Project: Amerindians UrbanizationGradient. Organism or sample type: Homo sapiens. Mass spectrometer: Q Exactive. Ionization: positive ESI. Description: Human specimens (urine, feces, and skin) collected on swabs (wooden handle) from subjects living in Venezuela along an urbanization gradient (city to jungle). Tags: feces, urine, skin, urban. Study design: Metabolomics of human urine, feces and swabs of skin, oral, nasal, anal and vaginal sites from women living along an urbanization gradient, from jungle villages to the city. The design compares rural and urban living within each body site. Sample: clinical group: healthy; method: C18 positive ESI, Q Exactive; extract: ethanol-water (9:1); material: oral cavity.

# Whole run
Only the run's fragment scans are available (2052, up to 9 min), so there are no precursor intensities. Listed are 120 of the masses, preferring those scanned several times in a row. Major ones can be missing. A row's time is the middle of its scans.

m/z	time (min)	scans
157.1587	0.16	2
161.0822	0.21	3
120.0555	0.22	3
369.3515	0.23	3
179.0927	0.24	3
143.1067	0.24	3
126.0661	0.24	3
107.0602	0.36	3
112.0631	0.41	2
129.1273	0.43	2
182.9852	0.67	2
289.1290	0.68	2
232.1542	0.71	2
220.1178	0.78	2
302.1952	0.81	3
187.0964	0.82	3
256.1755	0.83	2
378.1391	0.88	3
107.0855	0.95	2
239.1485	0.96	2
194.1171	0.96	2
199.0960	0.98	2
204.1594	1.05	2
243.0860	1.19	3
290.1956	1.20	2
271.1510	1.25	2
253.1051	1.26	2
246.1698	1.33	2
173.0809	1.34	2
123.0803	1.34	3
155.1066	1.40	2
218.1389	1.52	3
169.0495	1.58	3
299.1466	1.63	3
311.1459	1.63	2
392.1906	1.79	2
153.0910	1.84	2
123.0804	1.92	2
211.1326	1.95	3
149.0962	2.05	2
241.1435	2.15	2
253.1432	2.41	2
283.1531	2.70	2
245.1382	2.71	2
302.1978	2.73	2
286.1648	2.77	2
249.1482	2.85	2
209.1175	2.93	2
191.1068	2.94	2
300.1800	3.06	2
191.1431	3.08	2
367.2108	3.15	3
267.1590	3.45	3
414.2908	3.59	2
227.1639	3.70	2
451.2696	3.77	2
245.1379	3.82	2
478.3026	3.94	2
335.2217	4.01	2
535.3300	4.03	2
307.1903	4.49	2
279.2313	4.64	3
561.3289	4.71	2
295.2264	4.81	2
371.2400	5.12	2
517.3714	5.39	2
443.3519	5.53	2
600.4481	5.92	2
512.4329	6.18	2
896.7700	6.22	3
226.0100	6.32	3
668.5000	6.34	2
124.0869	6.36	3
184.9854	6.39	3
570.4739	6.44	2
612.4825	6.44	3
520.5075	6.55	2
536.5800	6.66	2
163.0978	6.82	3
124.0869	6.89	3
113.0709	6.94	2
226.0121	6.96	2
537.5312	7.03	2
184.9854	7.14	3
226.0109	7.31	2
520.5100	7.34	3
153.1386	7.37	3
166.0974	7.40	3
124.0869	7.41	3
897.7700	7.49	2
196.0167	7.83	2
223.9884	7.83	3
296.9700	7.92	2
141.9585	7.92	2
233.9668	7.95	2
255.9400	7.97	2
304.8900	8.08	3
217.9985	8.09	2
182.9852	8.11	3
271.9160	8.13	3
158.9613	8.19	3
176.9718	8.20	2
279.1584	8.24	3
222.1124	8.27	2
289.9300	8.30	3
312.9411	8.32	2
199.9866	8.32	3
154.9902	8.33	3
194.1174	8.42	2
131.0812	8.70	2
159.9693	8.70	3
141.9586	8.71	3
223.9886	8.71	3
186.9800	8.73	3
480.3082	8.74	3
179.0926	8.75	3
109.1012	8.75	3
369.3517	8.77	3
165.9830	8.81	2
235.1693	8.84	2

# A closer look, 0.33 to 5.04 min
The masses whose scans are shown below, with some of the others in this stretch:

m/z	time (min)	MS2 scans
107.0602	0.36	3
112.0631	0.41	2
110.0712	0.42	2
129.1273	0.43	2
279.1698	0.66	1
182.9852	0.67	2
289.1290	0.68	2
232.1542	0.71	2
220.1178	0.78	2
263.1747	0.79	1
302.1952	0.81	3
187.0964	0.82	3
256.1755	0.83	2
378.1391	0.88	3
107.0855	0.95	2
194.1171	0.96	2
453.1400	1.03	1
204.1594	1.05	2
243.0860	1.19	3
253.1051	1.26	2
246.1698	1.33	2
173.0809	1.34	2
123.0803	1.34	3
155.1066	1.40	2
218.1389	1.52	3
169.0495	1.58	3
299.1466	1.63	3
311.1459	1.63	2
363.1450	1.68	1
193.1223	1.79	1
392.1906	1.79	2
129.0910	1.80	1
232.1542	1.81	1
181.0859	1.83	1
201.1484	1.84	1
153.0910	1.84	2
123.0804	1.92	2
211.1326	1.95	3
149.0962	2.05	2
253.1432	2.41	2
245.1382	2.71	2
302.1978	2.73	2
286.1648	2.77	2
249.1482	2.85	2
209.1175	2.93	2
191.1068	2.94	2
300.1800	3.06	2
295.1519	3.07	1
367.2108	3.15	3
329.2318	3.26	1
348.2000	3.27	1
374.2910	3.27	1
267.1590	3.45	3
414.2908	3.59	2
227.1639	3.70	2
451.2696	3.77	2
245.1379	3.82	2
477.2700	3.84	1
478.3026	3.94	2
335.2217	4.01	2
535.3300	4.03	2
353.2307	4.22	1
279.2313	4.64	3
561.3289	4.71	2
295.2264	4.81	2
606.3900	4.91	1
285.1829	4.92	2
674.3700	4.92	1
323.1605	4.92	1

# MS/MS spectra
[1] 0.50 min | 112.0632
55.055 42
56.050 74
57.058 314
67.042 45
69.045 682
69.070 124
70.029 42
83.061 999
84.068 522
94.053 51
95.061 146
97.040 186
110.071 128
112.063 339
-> Losses from the precursor: CO to 84.068. Small ions: 97.040 C4H5N2O+, 95.061 C5H7N2+, 83.061 C4H7N2+, 69.045 C3H5N2+, 56.050 C3H6N+.

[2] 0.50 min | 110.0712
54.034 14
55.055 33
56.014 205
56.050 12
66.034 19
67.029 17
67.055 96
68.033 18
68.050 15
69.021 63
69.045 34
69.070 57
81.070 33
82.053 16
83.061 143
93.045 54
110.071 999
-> C5H8N3+; most likely C5H7N3 as [M+H]+. No structure assigned.

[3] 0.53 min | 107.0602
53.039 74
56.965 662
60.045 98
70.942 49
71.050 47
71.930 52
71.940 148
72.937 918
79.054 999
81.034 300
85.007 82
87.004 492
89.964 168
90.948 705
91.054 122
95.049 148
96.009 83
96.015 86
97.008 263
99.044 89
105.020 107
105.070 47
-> The ion is C6H7N2+. This scan alone may not settle the call. Some main peaks are unassigned, so the spectrum may be mixed.

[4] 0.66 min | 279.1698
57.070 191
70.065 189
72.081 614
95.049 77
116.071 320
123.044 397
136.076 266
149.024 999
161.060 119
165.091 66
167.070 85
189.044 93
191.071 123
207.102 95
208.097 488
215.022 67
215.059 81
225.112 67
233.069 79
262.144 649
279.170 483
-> Ion formula probably C15H23N2O3+. (p = 0.78).
Annotated peaks:
- 57.070: C4H9+
- 70.065: C4H8N+
- 72.081: C4H10N+
- 95.049: C6H7O+
- 116.071: C5H10NO2+
- 123.044: C7H7O2+
- 136.076: C8H10NO+
- 149.024: C8H5O3+
- 161.060: C10H9O2+
- 165.091: C10H13O2+
- 167.070: C9H11O3+
- 191.071: C11H11O3+ (C4H12N2 lost)
- 207.102: C12H15O3+ (C3H8N2 lost)
- 208.097: C11H14NO3+ (C4H9N lost)
- 262.144: C15H20NO3+ (NH3 lost)
- 279.170: C15H23N2O3+ precursor

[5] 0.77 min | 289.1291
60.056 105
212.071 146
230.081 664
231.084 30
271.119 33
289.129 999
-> Ion formula probably C14H17N4O3+. (p = 0.63).
Annotated peaks:
- 212.071: C13H10NO2+ (CH7N3O lost)
- 230.081: C13H12NO3+ (CH5N3 lost)
- 271.119: C14H15N4O2+ (H2O lost)
- 289.129: C14H17N4O3+ precursor

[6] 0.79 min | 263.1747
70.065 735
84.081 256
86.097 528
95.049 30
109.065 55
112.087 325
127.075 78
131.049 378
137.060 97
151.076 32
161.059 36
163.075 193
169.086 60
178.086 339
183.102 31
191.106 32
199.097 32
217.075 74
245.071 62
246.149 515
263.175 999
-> The ion is C15H23N2O2+. (p = 0.99).
Annotated peaks:
- 70.065: C4H8N+
- 84.081: C5H10N+
- 86.097: C5H12N+
- 95.049: C6H7O+
- 109.065: C7H9O+
- 127.075: C7H11O2+
- 131.049: C9H7O+
- 137.060: C8H9O2+
- 151.076: C9H11O2+
- 161.059: C10H9O2+
- 163.075: C10H11O2+
- 178.086: C10H12NO2+ (C5H11N lost)
- 191.106: C12H15O2+ (C3H8N2 lost)
- 246.149: C15H20NO2+ (NH3 lost)
- 263.175: C15H23N2O2+ precursor

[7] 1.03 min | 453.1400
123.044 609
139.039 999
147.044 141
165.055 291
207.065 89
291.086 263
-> C21H25O11+; most likely C21H24O11 as [M+H]+. No structure assigned. (p = 0.98). Class: Flavonoids.
Possible structures for C21H24O11 [M+H]+ (probability):
- Catechin 7-O-glucopyranoside, OCC1OC(Oc2cc(O)c3c(c2)OC(c2ccc(O)c(O)c2)C(O)C3)C(O)C(O)C1O (50%)
- Catechin-5-O-glucoside, OCC1OC(Oc2cc(O)cc3c2CC(O)C(c2ccc(O)c(O)c2)O3)C(O)C(O)C1O (17%)
- Catechin 4'-O-glucopyranoside, OCC1OC(Oc2ccc(C3Oc4cc(O)cc(O)c4CC3O)cc2O)C(O)C(O)C1O (7%)
- Catechin 3'-glucoside, OCC1OC(Oc2cc(C3Oc4cc(O)cc(O)c4CC3O)ccc2O)C(O)C(O)C1O (5%)
- not listed (21%)
Annotated peaks:
- 123.044: C7H7O2+
- 139.039: C7H7O3+
- 147.044: C9H7O2+
- 165.055: C9H9O3+
- 207.065: C11H11O4+
- 291.086: C15H15O6+

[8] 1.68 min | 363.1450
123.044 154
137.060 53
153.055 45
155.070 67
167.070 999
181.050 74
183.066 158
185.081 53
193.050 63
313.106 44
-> C19H23O7+; most likely C19H22O7 as [M+H]+. No structure assigned. (p = 0.96).
Annotated peaks:
- 123.044: C7H7O2+
- 137.060: C8H9O2+
- 153.055: C8H9O3+
- 155.070: C8H11O3+
- 167.070: C9H11O3+
- 181.050: C9H9O4+
- 183.066: C9H11O4+
- 185.081: C9H13O4+
- 193.050: C10H9O4+
- 313.106: C18H17O5+

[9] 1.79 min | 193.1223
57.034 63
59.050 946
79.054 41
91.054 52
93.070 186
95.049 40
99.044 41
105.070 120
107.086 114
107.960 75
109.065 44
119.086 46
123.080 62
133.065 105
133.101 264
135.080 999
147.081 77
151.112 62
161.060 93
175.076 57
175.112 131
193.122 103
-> The ion is C12H17O2+. (p = 0.99).
Annotated peaks:
- 57.034: C3H5O+
- 59.050: C3H7O+
- 79.054: C6H7+
- 91.054: C7H7+
- 93.070: C7H9+
- 95.049: C6H7O+ (C6H10O lost)
- 99.044: C5H7O2+ (C7H10 lost)
- 105.070: C8H9+ (C4H8O2 lost)
- 107.086: C8H11+ (C4H6O2 lost)
- 109.065: C7H9O+ (C5H8O lost)
- 119.086: C9H11+ (C3H6O2 lost)
- 133.065: C9H9O+ (C3H8O lost)
- 147.081: C10H11O+ (C2H6O lost)
- 151.112: C10H15O+ (C2H2O lost)
- 175.112: C12H15O+ (H2O lost)
- 193.122: C12H17O2+ precursor

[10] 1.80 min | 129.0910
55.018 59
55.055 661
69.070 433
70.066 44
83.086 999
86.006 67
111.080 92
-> C7H13O2+; most likely C7H12O2 as [M+H]+. No structure assigned. (p = 0.93). Class: Lactones.
Possible structures for C7H12O2 [M+H]+ (probability):
- CCC1CCCC(=O)O1 (4%)
- 4-butan-2-yloxetan-2-one, CCC(C)C1CC(=O)O1 (4%)
- CC1CCC(=O)OC1C (4%)
- not listed (88%)
Annotated peaks:
- 55.018: C3H3O+ (C4H10O lost)
- 55.055: C4H7+ (C3H6O2 lost)
- 69.070: C5H9+ (C2H4O2 lost)
- 83.086: C6H11+ (CH2O2 lost)
- 111.080: C7H11O+ (H2O lost)

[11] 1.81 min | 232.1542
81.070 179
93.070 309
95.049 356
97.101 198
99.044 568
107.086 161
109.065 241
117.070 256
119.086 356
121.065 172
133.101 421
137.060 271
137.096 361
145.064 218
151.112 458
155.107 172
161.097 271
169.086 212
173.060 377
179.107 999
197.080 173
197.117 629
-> C11H22NO4+; most likely C11H18O4 as [M+NH4]+. No structure assigned. (p = 0.97).
Annotated peaks:
- 81.070: C6H9+
- 93.070: C7H9+
- 95.049: C6H7O+
- 97.101: C7H13+
- 99.044: C5H7O2+
- 107.086: C8H11+
- 109.065: C7H9O+
- 117.070: C9H9+
- 119.086: C9H11+
- 121.065: C8H9O+
- 137.060: C8H9O2+
- 137.096: C9H13O+
- 151.112: C10H15O+
- 155.107: C9H15O2+ (C2H7NO2 lost)
- 161.097: C11H13O+
- 169.086: C9H13O3+
- 179.107: C11H15O2+ (2 H2O + NH3 lost)
- 197.117: C11H17O3+ (H2O + NH3 lost)

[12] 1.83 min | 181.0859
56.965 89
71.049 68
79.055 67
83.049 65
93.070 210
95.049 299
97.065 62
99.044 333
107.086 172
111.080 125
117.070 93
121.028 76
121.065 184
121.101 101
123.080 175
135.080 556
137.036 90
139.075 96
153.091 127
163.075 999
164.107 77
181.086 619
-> The ion is C10H13O3+. (p = 1.00).
Annotated peaks:
- 71.049: C4H7O+
- 79.055: C6H7+
- 83.049: C5H7O+ (C5H6O2 lost)
- 93.070: C7H9+ (C3H4O3 lost)
- 95.049: C6H7O+ (C4H6O2 lost)
- 97.065: C6H9O+ (C4H4O2 lost)
- 99.044: C5H7O2+ (C5H6O lost)
- 107.086: C8H11+ (C2H2O3 lost)
- 111.080: C7H11O+ (C3H2O2 lost)
- 117.070: C9H9+ (CH2O2 + H2O lost)
- 121.028: C7H5O2+ (C3H8O lost)
- 121.065: C8H9O+ (C2H4O2 lost)
- 139.075: C8H11O2+ (C2H2O lost)
- 153.091: C9H13O2+ (CO lost)
- 163.075: C10H11O2+ (H2O lost)
- 181.086: C10H13O3+ precursor

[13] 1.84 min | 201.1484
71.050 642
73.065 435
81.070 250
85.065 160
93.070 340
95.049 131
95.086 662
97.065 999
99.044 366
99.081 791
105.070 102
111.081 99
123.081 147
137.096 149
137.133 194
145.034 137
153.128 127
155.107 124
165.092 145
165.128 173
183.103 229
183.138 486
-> C11H21O3+; most likely C11H20O3 as [M+H]+. No structure assigned. (p = 0.87).
Annotated peaks:
- 71.050: C4H7O+
- 73.065: C4H9O+
- 81.070: C6H9+
- 85.065: C5H9O+
- 93.070: C7H9+
- 95.049: C6H7O+
- 95.086: C7H11+
- 97.065: C6H9O+
- 99.044: C5H7O2+
- 99.081: C6H11O+
- 105.070: C8H9+
- 111.081: C7H11O+ (C4H10O2 lost)
- 137.096: C9H13O+
- 137.133: C10H17+ (CH2O2 + H2O lost)
- 153.128: C10H17O+ (CH4O2 lost)
- 155.107: C9H15O2+ (C2H6O lost)
- 165.128: C11H17O+ (2 H2O lost)
- 183.138: C11H19O2+ (H2O lost)

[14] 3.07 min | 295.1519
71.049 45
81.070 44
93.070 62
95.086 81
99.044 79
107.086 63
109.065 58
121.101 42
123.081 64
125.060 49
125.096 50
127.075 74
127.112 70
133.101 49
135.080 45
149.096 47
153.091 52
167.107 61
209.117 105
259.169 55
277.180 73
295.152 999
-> The ion is C14H24NaO5+. Another ion of the same compound would help confirm this. (p = 0.97).
Annotated peaks:
- 71.049: C4H7O+
- 81.070: C6H9+
- 93.070: C7H9+
- 95.086: C7H11+
- 99.044: C5H7O2+
- 107.086: C8H11+
- 109.065: C7H9O+
- 125.060: C7H9O2+
- 127.075: C7H11O2+
- 127.112: C8H15O+
- 149.096: C10H13O+
- 153.091: C9H13O2+
- 167.107: C10H15O2+
- 209.117: C12H17O3+
- 295.152: C14H24NaO5+ precursor

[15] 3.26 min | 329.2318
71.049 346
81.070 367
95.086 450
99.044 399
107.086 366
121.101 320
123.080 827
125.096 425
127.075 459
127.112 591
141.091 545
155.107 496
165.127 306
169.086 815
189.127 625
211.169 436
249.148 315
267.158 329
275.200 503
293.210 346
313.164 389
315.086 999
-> The ion is C18H33O5+. This scan alone may not settle the call. (p = 0.96).
Annotated peaks:
- 71.049: C4H7O+
- 81.070: C6H9+
- 95.086: C7H11+
- 99.044: C5H7O2+
- 107.086: C8H11+
- 127.075: C7H11O2+
- 127.112: C8H15O+
- 141.091: C8H13O2+
- 155.107: C9H15O2+
- 165.127: C11H17O+
- 169.086: C9H13O3+
- 211.169: C13H23O2+
- 249.148: C15H21O3+
- 267.158: C15H23O4+
- 275.200: C18H27O2+ (3 H2O lost)
- 293.210: C18H29O3+ (2 H2O lost)

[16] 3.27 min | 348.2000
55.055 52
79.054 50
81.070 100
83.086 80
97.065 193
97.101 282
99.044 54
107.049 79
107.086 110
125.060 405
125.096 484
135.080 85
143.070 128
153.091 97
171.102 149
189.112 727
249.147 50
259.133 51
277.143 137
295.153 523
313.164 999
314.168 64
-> Ion formula probably C16H30NO7+.
Annotated peaks:
- 55.055: C4H7+
- 79.054: C6H7+
- 81.070: C6H9+
- 83.086: C6H11+
- 97.065: C6H9O+
- 97.101: C7H13+
- 99.044: C5H7O2+
- 107.049: C7H7O+
- 107.086: C8H11+
- 125.060: C7H9O2+
- 143.070: C7H11O3+
- 153.091: C9H13O2+
- 171.102: C9H15O3+
- 189.112: C9H17O4+
- 249.147: C15H21O3+
- 259.133: C16H19O3+
- 277.143: C16H21O4+
- 295.153: C16H23O5+ (2 H2O + NH3 lost)
- 313.164: C16H25O6+ (H2O + NH3 lost)

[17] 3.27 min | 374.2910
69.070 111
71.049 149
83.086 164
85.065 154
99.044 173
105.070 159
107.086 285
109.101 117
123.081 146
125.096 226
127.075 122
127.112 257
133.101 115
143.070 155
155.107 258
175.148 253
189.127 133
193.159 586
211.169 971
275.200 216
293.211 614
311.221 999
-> Ranked ion formulas (unconfirmed): C20H40NO5+, score 0.82. Under C20H40NO5+: peaks explained: 311.221 C18H31O4+, 293.211 C18H29O3+, 275.200 C18H27O2+, 211.169 C13H23O2+, 193.159 C13H21O+, 189.127 C13H17O+, 175.148 C13H19+, 155.107 C9H15O2+, 143.070 C7H11O3+, 127.112 C8H15O+, 127.075 C7H11O2+, 109.101 C8H13+, 107.086 C8H11+, 105.070 C8H9+, 99.044 C5H7O2+, 85.065 C5H9O+, 83.086 C6H11+, 71.049 C4H7O+, 69.070 C5H9+.

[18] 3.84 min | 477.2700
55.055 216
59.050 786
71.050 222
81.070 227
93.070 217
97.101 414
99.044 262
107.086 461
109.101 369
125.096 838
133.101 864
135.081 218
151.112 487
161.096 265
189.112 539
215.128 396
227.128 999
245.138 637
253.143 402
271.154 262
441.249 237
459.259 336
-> Ion formula probably C23H41O10+. Another ion of the same compound would help confirm this. (p = 0.70).
Annotated peaks:
- 55.055: C4H7+
- 59.050: C3H7O+
- 71.050: C4H7O+
- 81.070: C6H9+
- 93.070: C7H9+
- 97.101: C7H13+
- 99.044: C5H7O2+
- 107.086: C8H11+
- 109.101: C8H13+
- 151.112: C10H15O+
- 161.096: C11H13O+
- 189.112: C9H17O4+
- 215.128: C11H19O4+
- 227.128: C12H19O4+
- 245.138: C12H21O5+
- 253.143: C14H21O4+
- 271.154: C14H23O5+
- 441.249: C23H37O8+ (2 H2O lost)
- 459.259: C23H39O9+ (H2O lost)

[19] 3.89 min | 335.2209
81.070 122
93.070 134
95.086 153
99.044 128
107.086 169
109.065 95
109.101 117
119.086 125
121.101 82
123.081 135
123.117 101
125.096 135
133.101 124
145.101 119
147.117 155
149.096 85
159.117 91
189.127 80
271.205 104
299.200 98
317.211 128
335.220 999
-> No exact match. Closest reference: Dihydroartemisinin, CC1CCC2C(C)C(O)OC3OC4(C)CCC1C32OO4 ([M+H-H2O]+ 267.1591), shifted by +68.0626 (+C5H8). Ion formula C20H31O4+. The formula is firmer than the structure.
Annotated peaks:
- 81.070: C6H9+
- 93.070: C7H9+
- 95.086: C7H11+
- 107.086: C8H11+
- 109.065: C7H9O+
- 119.086: C9H11+
- 123.117: C9H15+
- 145.101: C11H13+
- 147.117: C11H15+
- 149.096: C10H13O+
- 159.117: C12H15+
- 189.127: C13H17O+
- 271.205: C19H27O+ (CH2O2 + H2O lost)
- 299.200: C20H27O2+ (2 H2O lost)
- 317.211: C20H29O3+ (H2O lost)
- 335.220: C20H31O4+ precursor

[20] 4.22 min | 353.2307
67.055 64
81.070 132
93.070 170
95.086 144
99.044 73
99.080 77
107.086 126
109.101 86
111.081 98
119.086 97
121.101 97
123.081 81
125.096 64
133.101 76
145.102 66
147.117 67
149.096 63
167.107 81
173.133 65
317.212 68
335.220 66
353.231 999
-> Level 3: related to the [M+H]+ ion of Sterebin A, CC(=O)C=CC1C(C)(O)C(O)C(O)C2C(C)(C)CCCC21C, with +C2H2O (+42.0106 Da). Formula C20H32O5, [M+H]+. The scaffold is a hypothesis.
Annotated peaks:
- 67.055: C5H7+
- 81.070: C6H9+
- 93.070: C7H9+
- 95.086: C7H11+
- 99.044: C5H7O2+
- 99.080: C6H11O+
- 107.086: C8H11+
- 109.101: C8H13+
- 111.081: C7H11O+
- 119.086: C9H11+
- 145.102: C11H13+
- 147.117: C11H15+
- 149.096: C10H13O+
- 167.107: C10H15O2+
- 173.133: C13H17+
- 353.231: C20H33O5+ precursor

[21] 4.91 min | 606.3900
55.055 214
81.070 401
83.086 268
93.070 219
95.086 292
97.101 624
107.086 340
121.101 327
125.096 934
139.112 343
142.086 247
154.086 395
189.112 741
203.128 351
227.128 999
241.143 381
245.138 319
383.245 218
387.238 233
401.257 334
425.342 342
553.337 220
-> Ranked ion formulas (unconfirmed): C36H52N3O5+, score 0.12. Small ions: 154.086 C8H12NO2+, 142.086 C7H12NO2+, 139.112 C9H15O+, 107.086 C8H11+, 97.101 C7H13+, 95.086 C7H11+, 93.070 C7H9+, 83.086 C6H11+, 81.070 C6H9+, 55.055 C4H7+.

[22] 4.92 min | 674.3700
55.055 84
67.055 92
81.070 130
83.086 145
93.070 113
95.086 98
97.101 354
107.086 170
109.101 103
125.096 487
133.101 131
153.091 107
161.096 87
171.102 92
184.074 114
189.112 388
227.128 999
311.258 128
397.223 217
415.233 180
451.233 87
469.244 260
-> Ranked ion formulas (unconfirmed): C40H52NO8+, score 0.30. Small ions: 171.102 C9H15O3+, 109.101 C8H13+, 107.086 C8H11+, 97.101 C7H13+, 95.086 C7H11+, 93.070 C7H9+, 83.086 C6H11+, 81.070 C6H9+, 67.055 C5H7+, 55.055 C4H7+.

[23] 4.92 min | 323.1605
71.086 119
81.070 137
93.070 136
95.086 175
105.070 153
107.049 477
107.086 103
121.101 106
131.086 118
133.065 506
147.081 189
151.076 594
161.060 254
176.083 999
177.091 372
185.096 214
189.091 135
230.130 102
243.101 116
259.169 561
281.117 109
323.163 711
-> Small ions: 131.086 C10H11+, 107.086 C8H11+, 107.049 C7H7O+, 105.070 C8H9+, 95.086 C7H11+, 93.070 C7H9+, 81.070 C6H9+, 71.086 C5H11+.

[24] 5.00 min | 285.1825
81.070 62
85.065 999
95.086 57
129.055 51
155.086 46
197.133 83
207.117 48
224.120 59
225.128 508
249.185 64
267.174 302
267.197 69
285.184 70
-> Ion formula probably C19H25O2+. (p = 0.79).
Annotated peaks:
- 81.070: C6H9+
- 85.065: C5H9O+
- 95.086: C7H11+
- 155.086: C12H11+
- 197.133: C15H17+ (C4H8O2 lost)
- 207.117: C16H15+
- 225.128: C16H17O+ (C3H8O lost)
- 267.174: C19H23O+ (H2O lost)
- 285.184: C19H25O2+ precursor

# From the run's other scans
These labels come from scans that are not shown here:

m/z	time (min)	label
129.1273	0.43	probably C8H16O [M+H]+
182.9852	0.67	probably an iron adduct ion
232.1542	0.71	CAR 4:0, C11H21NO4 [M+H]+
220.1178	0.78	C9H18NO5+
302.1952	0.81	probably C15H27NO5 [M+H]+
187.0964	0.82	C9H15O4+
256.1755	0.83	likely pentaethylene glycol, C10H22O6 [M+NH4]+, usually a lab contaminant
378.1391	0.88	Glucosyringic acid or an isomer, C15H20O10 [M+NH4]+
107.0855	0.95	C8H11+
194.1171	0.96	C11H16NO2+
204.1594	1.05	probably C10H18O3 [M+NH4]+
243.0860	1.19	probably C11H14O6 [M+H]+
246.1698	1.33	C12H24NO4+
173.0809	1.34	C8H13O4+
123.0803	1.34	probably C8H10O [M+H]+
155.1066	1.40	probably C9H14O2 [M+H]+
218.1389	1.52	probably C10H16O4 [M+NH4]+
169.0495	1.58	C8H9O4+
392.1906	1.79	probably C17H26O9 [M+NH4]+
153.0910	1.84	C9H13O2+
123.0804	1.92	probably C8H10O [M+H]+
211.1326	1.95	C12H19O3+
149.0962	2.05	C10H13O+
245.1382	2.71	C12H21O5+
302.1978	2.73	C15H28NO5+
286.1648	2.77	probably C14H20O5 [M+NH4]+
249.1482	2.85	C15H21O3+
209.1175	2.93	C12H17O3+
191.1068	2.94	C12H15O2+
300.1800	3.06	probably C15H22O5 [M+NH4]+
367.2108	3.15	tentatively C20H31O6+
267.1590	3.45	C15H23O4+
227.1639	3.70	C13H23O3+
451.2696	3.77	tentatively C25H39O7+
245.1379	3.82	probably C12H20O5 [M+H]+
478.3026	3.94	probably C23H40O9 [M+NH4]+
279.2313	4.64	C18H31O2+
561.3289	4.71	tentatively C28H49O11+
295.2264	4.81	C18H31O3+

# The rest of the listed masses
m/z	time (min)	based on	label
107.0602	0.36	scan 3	probably C6H7N2+ (the spectrum may be mixed)
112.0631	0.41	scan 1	not assigned
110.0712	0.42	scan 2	probably C5H7N3 [M+H]+
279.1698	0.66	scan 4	tentatively C15H23N2O3+
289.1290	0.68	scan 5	tentatively C14H17N4O3+
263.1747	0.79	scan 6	C15H23N2O2+
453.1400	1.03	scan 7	probably C21H24O11 [M+H]+
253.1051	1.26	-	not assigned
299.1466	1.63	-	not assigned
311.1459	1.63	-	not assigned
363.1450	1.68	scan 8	probably C19H22O7 [M+H]+
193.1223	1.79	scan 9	C12H17O2+
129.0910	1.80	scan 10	probably C7H12O2 [M+H]+
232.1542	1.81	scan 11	probably C11H18O4 [M+NH4]+
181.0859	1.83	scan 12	C10H13O3+
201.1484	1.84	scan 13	probably C11H20O3 [M+H]+
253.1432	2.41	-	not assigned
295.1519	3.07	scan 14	probably C14H24NaO5+
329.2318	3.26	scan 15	probably C18H33O5+
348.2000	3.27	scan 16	tentatively C16H30NO7+
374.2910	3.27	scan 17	not assigned
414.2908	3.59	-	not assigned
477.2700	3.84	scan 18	tentatively C23H41O10+
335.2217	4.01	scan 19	C20H31O4+
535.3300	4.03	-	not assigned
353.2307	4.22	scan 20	probably C20H32O5 [M+H]+
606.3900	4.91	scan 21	not assigned
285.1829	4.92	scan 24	tentatively C19H25O2+
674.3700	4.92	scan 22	not assigned
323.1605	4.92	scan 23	not assigned